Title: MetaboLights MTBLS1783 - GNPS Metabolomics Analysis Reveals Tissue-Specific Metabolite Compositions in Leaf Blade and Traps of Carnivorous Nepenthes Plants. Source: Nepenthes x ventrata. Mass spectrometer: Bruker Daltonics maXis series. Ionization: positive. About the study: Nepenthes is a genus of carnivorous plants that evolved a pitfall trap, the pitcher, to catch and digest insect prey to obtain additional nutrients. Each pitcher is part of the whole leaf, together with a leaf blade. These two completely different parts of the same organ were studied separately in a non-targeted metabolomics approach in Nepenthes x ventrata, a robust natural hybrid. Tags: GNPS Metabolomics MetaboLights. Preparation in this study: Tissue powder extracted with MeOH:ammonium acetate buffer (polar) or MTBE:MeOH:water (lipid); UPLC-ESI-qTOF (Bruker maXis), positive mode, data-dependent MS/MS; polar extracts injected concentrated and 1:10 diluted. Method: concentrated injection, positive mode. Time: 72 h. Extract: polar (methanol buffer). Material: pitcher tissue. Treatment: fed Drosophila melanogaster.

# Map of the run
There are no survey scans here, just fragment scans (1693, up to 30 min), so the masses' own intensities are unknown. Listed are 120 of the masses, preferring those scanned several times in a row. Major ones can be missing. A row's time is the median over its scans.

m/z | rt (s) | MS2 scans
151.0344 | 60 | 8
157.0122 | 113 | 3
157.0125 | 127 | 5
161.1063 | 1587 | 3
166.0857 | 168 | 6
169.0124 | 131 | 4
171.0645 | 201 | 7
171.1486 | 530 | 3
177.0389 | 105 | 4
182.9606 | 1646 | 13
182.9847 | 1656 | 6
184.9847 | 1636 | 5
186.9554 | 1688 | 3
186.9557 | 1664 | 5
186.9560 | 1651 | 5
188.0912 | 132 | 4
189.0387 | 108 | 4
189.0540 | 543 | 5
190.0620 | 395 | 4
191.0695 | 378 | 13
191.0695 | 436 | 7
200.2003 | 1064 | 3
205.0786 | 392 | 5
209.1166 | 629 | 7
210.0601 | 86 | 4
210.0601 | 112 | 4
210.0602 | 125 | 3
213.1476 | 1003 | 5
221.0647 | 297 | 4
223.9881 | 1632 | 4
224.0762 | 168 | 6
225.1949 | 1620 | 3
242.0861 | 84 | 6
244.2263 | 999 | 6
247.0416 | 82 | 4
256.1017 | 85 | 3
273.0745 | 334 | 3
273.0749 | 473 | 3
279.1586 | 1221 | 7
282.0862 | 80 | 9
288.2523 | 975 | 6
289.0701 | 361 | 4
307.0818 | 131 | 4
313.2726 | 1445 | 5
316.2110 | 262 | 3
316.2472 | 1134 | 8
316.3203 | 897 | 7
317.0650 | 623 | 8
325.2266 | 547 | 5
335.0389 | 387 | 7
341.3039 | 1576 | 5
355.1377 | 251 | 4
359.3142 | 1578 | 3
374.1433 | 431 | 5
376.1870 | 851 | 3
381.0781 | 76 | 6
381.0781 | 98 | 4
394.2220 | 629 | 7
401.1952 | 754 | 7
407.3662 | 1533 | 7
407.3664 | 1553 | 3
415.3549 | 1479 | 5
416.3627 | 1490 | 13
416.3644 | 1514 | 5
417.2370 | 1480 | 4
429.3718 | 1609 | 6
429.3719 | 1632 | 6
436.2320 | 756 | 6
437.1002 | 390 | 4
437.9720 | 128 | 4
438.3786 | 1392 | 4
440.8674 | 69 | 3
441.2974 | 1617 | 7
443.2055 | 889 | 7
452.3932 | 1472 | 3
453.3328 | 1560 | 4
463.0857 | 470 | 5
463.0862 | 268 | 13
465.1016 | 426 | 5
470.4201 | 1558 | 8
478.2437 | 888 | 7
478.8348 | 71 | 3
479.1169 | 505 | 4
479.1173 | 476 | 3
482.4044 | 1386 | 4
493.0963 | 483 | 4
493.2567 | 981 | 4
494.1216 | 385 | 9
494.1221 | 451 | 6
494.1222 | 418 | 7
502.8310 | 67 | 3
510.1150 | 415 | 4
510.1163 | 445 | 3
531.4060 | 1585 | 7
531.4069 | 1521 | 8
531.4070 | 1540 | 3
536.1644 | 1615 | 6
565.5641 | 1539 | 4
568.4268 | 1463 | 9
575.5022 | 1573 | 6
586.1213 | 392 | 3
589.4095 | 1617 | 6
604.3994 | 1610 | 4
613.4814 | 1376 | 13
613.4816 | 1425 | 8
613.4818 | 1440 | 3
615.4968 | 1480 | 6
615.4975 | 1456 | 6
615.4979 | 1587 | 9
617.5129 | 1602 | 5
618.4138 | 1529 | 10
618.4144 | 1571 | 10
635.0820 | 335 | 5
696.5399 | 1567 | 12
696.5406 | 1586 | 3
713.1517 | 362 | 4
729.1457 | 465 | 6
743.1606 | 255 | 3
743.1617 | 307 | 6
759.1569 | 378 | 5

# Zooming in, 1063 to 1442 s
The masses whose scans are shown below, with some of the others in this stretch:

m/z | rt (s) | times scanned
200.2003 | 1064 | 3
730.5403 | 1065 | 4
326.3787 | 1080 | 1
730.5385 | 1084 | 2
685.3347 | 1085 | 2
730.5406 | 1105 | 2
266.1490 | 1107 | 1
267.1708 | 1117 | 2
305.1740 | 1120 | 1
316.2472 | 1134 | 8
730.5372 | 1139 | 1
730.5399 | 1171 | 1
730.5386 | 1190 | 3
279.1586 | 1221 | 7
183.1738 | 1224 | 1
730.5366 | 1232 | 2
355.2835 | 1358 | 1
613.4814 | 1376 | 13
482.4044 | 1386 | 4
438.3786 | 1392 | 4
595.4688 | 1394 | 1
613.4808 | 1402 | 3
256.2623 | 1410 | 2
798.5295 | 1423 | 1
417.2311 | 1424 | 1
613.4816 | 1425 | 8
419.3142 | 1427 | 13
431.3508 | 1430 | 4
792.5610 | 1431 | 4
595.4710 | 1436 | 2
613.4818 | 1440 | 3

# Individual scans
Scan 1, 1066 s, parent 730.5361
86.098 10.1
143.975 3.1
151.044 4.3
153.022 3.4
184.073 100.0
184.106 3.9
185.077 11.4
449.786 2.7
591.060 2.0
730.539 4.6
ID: Fragments are those of a phosphatidylcholine. Mass fits PC 32:2, C40H76NO8P, as [M+H]+.
Peak formulas, by exact mass:
- m/z 730.539 C40H77NO8P+ (precursor)
- m/z 184.073 C5H15NO4P+

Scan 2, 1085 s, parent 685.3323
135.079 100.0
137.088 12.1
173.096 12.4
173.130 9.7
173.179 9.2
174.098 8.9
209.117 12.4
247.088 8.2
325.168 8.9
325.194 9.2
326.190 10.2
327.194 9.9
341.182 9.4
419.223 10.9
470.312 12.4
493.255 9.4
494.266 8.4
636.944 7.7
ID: Tentative composition C37H45N6O7+.
Peak formulas, by exact mass:
- m/z 341.182 C15H25N4O5+
- m/z 327.194 C21H27O3+
- m/z 325.194 C25H25+
- m/z 325.168 C23H21N2+
- m/z 209.117 C12H17O3+
- m/z 174.098 C5H12N5O2+
- m/z 173.096 C12H13O+
- m/z 135.079 C9H11O+

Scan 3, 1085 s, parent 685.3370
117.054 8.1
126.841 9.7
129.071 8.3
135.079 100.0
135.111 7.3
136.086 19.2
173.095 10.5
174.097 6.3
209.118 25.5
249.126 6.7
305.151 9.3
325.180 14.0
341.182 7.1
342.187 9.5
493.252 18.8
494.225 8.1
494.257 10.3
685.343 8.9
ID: Level 4: C37H42F2N8O3 | [M+H]+.
Peak formulas, by exact mass:
- m/z 685.343 C37H43F2N8O3+ (precursor)
- m/z 342.187 C18H26F2NO3+
- m/z 209.118 C12H17O3+
- m/z 129.071 C7H10FO+
- m/z 117.054 C5H9O3+

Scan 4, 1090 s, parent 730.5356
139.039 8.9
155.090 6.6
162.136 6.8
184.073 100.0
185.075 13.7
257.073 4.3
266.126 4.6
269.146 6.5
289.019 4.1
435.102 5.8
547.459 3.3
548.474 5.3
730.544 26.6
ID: Level 3: PC 32:2 | C40H76NO8P | [M+H]+. Sum composition; the individual chains are not resolved.
Peak formulas, by exact mass:
- m/z 730.544 C40H77NO8P+ (precursor)
- m/z 184.073 C5H15NO4P+
- m/z 139.039 C7H7O3+

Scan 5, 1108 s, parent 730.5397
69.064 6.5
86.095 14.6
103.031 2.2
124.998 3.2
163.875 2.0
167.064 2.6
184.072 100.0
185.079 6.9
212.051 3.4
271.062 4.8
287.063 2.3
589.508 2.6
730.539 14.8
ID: Level 3: PC 32:2 | C40H76NO8P | [M+H]+.
Peak formulas, by exact mass:
- m/z 730.539 C40H77NO8P+ (precursor)
- m/z 184.072 C5H15NO4P+

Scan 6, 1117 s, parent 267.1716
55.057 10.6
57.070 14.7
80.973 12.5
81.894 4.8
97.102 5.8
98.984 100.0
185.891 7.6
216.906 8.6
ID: Likely formula C12H27O4P ([M+H]+, ion C12H28O4P+). Class: Organic phosphoric acids and derivatives.
Peak formulas, by exact mass:
- m/z 98.984 H4O4P+ (loss of C12H24)
- m/z 97.102 C7H13+
- m/z 80.973 H2O3P+ (loss of C12H26O)
- m/z 57.070 C4H9+
Structure candidates for C12H27O4P [M+H]+, most likely first:
- Tributyl phosphate, CCCCOP(=O)(OCCCC)OCCCC (0.25)
- Triisobutyl phosphate, CC(C)COP(=O)(OCC(C)C)OCC(C)C (0.06)
- other (0.69)

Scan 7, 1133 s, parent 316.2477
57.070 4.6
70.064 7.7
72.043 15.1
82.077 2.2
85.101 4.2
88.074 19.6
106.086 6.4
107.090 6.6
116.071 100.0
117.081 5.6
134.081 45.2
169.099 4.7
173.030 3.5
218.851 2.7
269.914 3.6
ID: Ion formula C17H34NO4+; adduct and structure open.
Peak formulas, by exact mass:
- m/z 134.081 C5H12NO3+ (loss of C12H22O)
- m/z 116.071 C5H10NO2+
- m/z 106.086 C4H12NO2+
- m/z 85.101 C6H13+
- m/z 70.064 C4H8N+
- m/z 57.070 C4H9+

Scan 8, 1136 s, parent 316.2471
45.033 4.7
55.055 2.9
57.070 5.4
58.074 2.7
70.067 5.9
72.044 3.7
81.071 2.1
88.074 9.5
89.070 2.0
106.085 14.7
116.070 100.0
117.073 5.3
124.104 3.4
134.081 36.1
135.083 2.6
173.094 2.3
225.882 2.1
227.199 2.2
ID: Ion formula C17H34NO4+; adduct and structure open. Class: Fatty Acyls.
Peak formulas, by exact mass:
- m/z 134.081 C5H12NO3+ (loss of C12H22O)
- m/z 116.070 C5H10NO2+
- m/z 106.085 C4H12NO2+
- m/z 57.070 C4H9+
- m/z 45.033 C2H5O+

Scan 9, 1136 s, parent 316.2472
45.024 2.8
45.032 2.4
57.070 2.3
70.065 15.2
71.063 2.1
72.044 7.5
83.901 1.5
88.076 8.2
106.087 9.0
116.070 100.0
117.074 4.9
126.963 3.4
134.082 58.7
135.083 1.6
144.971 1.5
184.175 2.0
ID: Ion formula C17H34NO4+; adduct and structure open. Class: Fatty Acyls.
Peak formulas, by exact mass:
- m/z 134.082 C5H12NO3+ (loss of C12H22O)
- m/z 116.070 C5H10NO2+
- m/z 88.076 C4H10NO+
- m/z 72.044 C3H6NO+
- m/z 70.065 C4H8N+

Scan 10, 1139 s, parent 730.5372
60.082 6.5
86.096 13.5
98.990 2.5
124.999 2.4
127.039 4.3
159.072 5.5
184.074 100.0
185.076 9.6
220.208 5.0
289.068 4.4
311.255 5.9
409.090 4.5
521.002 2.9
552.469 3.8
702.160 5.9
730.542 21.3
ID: PC 32:2, C40H76NO8P, [M+H]+; phosphatidylcholine by its class-specific fragments. Sum composition; the individual chains are not resolved.
Peak formulas, by exact mass:
- m/z 730.542 C40H77NO8P+ (precursor)
- m/z 184.074 C5H15NO4P+
- m/z 127.039 C6H7O3+
- m/z 86.096 C5H12N+

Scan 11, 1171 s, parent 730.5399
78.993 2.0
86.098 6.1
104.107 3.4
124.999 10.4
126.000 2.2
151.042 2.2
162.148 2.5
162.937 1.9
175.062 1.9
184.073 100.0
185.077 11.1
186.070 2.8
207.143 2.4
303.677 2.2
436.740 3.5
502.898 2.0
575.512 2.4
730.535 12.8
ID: phosphatidylcholine; PC 32:2; C40H76NO8P; [M+H]+.
Peak formulas, by exact mass:
- m/z 730.535 C40H77NO8P+ (precursor)
- m/z 184.073 C5H15NO4P+
- m/z 124.999 C2H6O4P+

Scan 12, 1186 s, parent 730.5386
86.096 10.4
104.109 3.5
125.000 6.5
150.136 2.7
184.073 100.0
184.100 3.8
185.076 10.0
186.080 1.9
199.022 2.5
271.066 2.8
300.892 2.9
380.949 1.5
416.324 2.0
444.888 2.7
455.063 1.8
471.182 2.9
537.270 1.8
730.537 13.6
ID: [M+H]+ of PC 32:2, C40H76NO8P (rule-based lipid annotation).
Peak formulas, by exact mass:
- m/z 730.537 C40H77NO8P+ (precursor)
- m/z 184.073 C5H15NO4P+
- m/z 125.000 C2H6O4P+
- m/z 86.096 C5H12N+

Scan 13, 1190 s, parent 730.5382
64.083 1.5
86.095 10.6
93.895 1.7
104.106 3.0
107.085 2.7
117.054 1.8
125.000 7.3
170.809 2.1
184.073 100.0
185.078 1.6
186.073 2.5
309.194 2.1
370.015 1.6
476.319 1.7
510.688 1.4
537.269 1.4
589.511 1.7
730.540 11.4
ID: Fragments are those of a phosphatidylcholine. Mass fits PC 32:2, C40H76NO8P, as [M+H]+.
Peak formulas, by exact mass:
- m/z 730.540 C40H77NO8P+ (precursor)
- m/z 184.073 C5H15NO4P+
- m/z 125.000 C2H6O4P+

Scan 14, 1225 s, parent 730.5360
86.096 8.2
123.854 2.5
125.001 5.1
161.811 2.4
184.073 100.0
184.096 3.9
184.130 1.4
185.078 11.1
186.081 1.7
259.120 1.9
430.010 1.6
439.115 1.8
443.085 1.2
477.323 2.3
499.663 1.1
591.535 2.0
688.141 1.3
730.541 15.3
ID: PC 32:2, C40H76NO8P, [M+H]+; phosphatidylcholine by its class-specific fragments.
Peak formulas, by exact mass:
- m/z 730.541 C40H77NO8P+ (precursor)
- m/z 184.073 C5H15NO4P+
- m/z 86.096 C5H12N+

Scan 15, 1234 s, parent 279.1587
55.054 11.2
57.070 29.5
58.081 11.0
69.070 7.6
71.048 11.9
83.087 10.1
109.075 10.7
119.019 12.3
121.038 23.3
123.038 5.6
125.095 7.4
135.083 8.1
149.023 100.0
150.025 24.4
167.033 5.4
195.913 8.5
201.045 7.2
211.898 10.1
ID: Likely formula C16H22O4 ([M+H]+, ion C16H23O4+). Class: Benzene and substituted derivatives.
Peak formulas, by exact mass:
- m/z 167.033 C8H7O4+ (loss of C8H16)
- m/z 149.023 C8H5O3+ (loss of C8H18O)
- m/z 71.048 C4H7O+
- m/z 69.070 C5H9+
- m/z 57.070 C4H9+
- m/z 55.054 C4H7+
Structure candidates for C16H22O4 [M+H]+, most likely first:
- Dibutyl phthalate, CCCCOC(=O)c1ccccc1C(=O)OCCCC (0.18)
- Diisobutyl phthalate, CC(C)COC(=O)c1ccccc1C(=O)OCC(C)C (0.09)
- Octyl hydrogen phthalate, CCCCCCCCOC(=O)c1ccccc1C(=O)O (0.06)
- other (0.67)

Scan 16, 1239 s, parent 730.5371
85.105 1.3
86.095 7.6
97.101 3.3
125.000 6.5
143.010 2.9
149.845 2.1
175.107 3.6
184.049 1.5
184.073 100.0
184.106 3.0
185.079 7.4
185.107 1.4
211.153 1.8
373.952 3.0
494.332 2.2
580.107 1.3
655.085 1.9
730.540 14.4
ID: Level 3: PC 32:2 | C40H76NO8P | [M+H]+.
Peak formulas, by exact mass:
- m/z 730.540 C40H77NO8P+ (precursor)
- m/z 185.079 C9H13O4+
- m/z 184.073 C5H15NO4P+
- m/z 125.000 C2H6O4P+

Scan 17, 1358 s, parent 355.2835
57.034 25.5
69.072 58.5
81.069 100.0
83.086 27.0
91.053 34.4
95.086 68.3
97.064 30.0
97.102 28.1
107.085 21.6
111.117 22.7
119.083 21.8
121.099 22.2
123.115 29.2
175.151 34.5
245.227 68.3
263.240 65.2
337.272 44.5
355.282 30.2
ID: Mass differences fit H2O to 337.272. Small ions: 107.085 C8H11+, 95.086 C7H11+, 91.053 C7H7+, 83.086 C6H11+, 81.069 C6H9+. Often a marker: 91.053 (benzyl or tropylium); isomers are possible.

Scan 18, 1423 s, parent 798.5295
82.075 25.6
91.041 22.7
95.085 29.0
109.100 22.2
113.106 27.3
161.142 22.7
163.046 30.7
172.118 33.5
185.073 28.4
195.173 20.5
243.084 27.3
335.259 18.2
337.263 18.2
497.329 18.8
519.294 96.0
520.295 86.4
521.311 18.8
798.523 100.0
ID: Small ions: 172.118 C6H14N5O+, 113.106 C6H13N2+, 95.085 C7H11+.

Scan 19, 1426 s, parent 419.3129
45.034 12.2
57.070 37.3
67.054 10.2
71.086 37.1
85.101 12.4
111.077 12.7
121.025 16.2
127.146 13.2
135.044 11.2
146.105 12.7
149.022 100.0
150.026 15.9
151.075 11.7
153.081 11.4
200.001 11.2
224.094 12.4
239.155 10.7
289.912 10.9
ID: Likely formula C26H42O4 ([M+H]+, ion C26H43O4+). Class: Benzene and substituted derivatives.
Peak formulas, by exact mass:
- m/z 151.075 C9H11O2+
- m/z 149.022 C8H5O3+
- m/z 135.044 C8H7O2+
- m/z 85.101 C6H13+
- m/z 71.086 C5H11+
- m/z 67.054 C5H7+
- m/z 57.070 C4H9+
- m/z 45.034 C2H5O+
Structure candidates for C26H42O4 [M+H]+, most likely first:
- Diisononyl phthalate, CC(C)CCCCCCOC(=O)c1ccccc1C(=O)OCCCCCCC(C)C (0.26)
- Octyl decyl phthalate, CCCCCCCCCCOC(=O)c1ccccc1C(=O)OCCCCCCCC (0.06)
- Dinonyl phthalate, CCCCCCCCCOC(=O)c1ccccc1C(=O)OCCCCCCCCC (0.05)
- other (0.63)

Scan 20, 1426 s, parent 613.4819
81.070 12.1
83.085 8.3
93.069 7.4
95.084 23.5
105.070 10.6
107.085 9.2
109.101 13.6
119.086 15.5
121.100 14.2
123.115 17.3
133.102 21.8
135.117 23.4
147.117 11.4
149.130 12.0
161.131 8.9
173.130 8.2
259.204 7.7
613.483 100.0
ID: Ion formula C39H65O5+; adduct and structure open. This scan alone may not settle the call.

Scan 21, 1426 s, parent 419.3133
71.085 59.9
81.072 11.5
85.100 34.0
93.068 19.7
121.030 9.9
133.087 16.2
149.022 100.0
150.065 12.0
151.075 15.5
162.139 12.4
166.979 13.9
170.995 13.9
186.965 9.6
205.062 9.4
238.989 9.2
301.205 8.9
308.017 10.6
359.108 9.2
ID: Likely formula C26H42O4 ([M+H]+, ion C26H43O4+). Class: Benzene and substituted derivatives.
Peak formulas, by exact mass:
- m/z 162.139 C12H18+•
- m/z 151.075 C9H11O2+
- m/z 149.022 C8H5O3+
- m/z 85.100 C6H13+
- m/z 71.085 C5H11+

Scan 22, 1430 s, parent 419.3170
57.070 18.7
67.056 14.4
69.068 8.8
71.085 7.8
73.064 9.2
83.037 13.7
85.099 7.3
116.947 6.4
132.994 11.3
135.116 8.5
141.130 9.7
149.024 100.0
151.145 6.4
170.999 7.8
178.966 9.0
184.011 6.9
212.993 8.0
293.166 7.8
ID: Small ions: 135.116 C10H15+, 71.085 C5H11+, 57.070 C4H9+.

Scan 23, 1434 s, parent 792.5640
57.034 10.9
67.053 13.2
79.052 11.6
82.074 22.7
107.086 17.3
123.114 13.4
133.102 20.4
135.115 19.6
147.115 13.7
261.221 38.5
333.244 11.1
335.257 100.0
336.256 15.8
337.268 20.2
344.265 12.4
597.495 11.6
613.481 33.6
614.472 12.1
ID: Small ions: 107.086 C8H11+, 57.034 C3H5O+.

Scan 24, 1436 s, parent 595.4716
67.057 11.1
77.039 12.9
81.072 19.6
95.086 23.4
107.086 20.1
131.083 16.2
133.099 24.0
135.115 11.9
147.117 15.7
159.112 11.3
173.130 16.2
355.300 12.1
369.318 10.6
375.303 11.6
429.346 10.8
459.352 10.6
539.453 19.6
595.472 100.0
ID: Ion formula C39H63O4+; adduct and structure open. This scan alone may not settle the call.

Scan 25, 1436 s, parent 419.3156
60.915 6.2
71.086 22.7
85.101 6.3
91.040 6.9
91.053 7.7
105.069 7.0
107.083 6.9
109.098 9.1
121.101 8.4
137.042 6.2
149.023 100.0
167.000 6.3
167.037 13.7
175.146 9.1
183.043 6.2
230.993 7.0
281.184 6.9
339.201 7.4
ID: Tentative composition C26H43O4+. Class: Benzene and substituted derivatives.
Peak formulas, by exact mass:
- m/z 149.023 C8H5O3+
- m/z 121.101 C9H13+
- m/z 105.069 C8H9+
- m/z 91.053 C7H7+
- m/z 85.101 C6H13+
- m/z 71.086 C5H11+
Structure candidates for C26H42O4 [M+H]+, most likely first:
- Diisononyl phthalate, CC(C)CCCCCCOC(=O)c1ccccc1C(=O)OCCCCCCC(C)C (0.07)
- Octyl decyl phthalate, CCCCCCCCCCOC(=O)c1ccccc1C(=O)OCCCCCCCC (0.03)
- other (0.90)

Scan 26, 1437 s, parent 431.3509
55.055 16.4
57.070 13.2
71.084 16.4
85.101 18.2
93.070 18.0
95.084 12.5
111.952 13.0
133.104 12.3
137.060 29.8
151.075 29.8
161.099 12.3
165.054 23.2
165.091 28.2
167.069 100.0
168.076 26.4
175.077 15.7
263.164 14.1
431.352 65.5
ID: Tentative composition C28H47O3+.
Peak formulas, by exact mass:
- m/z 431.352 C28H47O3+ (precursor)
- m/z 263.164 C16H23O3+ (loss of C12H24)
- m/z 167.069 C9H11O3+
- m/z 165.091 C10H13O2+
- m/z 165.054 C9H9O3+
- m/z 151.075 C9H11O2+
- m/z 137.060 C8H9O2+
- m/z 93.070 C7H9+
- m/z 85.101 C6H13+
- m/z 57.070 C4H9+

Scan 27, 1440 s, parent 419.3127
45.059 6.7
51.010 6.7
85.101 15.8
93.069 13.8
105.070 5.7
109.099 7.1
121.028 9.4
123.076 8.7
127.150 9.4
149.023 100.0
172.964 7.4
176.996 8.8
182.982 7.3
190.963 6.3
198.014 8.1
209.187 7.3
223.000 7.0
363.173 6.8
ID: Likely formula C26H42O4 ([M+H]+, ion C26H43O4+). Class: Benzene and substituted derivatives.
Peak formulas, by exact mass:
- m/z 149.023 C8H5O3+
- m/z 121.028 C7H5O2+
- m/z 105.070 C8H9+
- m/z 85.101 C6H13+
Structure candidates for C26H42O4 [M+H]+, most likely first:
- Diisononyl phthalate, CC(C)CCCCCCOC(=O)c1ccccc1C(=O)OCCCCCCC(C)C (0.07)
- Octyl decyl phthalate, CCCCCCCCCCOC(=O)c1ccccc1C(=O)OCCCCCCCC (0.05)
- 2-octadecoxycarbonylbenzoic acid, CCCCCCCCCCCCCCCCCCOC(=O)c1ccccc1C(=O)O (0.04)
- Dinonyl phthalate, CCCCCCCCCOC(=O)c1ccccc1C(=O)OCCCCCCCCC (0.03)
- other (0.81)

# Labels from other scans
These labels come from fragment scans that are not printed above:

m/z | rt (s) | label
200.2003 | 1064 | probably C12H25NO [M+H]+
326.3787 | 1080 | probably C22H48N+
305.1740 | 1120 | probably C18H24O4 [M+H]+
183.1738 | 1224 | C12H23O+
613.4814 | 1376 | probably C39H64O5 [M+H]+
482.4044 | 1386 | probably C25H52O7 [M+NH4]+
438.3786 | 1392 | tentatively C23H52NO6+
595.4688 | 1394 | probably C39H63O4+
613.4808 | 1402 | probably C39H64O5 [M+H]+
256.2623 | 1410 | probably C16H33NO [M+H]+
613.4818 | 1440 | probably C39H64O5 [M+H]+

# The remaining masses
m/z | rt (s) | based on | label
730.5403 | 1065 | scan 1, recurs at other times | PC 32:2, C40H76NO8P [M+H]+ (perhaps background, or a peak's tail)
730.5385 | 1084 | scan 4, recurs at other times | PC 32:2, C40H76NO8P [M+H]+ (perhaps background, or a peak's tail)
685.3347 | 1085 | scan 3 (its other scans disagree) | probably C37H42F2N8O3 [M+H]+
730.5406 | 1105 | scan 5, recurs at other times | PC 32:2, C40H76NO8P [M+H]+ (perhaps background, or a peak's tail)
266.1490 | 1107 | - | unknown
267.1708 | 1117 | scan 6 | probably C12H27O4P [M+H]+
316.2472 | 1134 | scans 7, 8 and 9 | C17H34NO4+
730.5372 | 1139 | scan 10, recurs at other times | PC 32:2, C40H76NO8P [M+H]+ (perhaps background, or a peak's tail)
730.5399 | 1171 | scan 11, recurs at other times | PC 32:2, C40H76NO8P [M+H]+ (perhaps background, or a peak's tail)
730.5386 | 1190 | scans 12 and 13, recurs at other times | PC 32:2, C40H76NO8P [M+H]+ (perhaps background, or a peak's tail)
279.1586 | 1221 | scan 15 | probably C16H22O4 [M+H]+
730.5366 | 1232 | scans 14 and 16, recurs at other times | PC 32:2, C40H76NO8P [M+H]+ (perhaps background, or a peak's tail)
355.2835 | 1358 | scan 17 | unknown
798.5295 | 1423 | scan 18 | unknown
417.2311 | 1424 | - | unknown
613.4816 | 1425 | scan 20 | probably C39H65O5+
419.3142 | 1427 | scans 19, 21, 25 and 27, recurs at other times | probably C26H42O4 [M+H]+ (perhaps background, or a peak's tail)
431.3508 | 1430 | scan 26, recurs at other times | tentatively C28H47O3+ (perhaps background, or a peak's tail)
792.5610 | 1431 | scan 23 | unknown
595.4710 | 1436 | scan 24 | probably C39H63O4+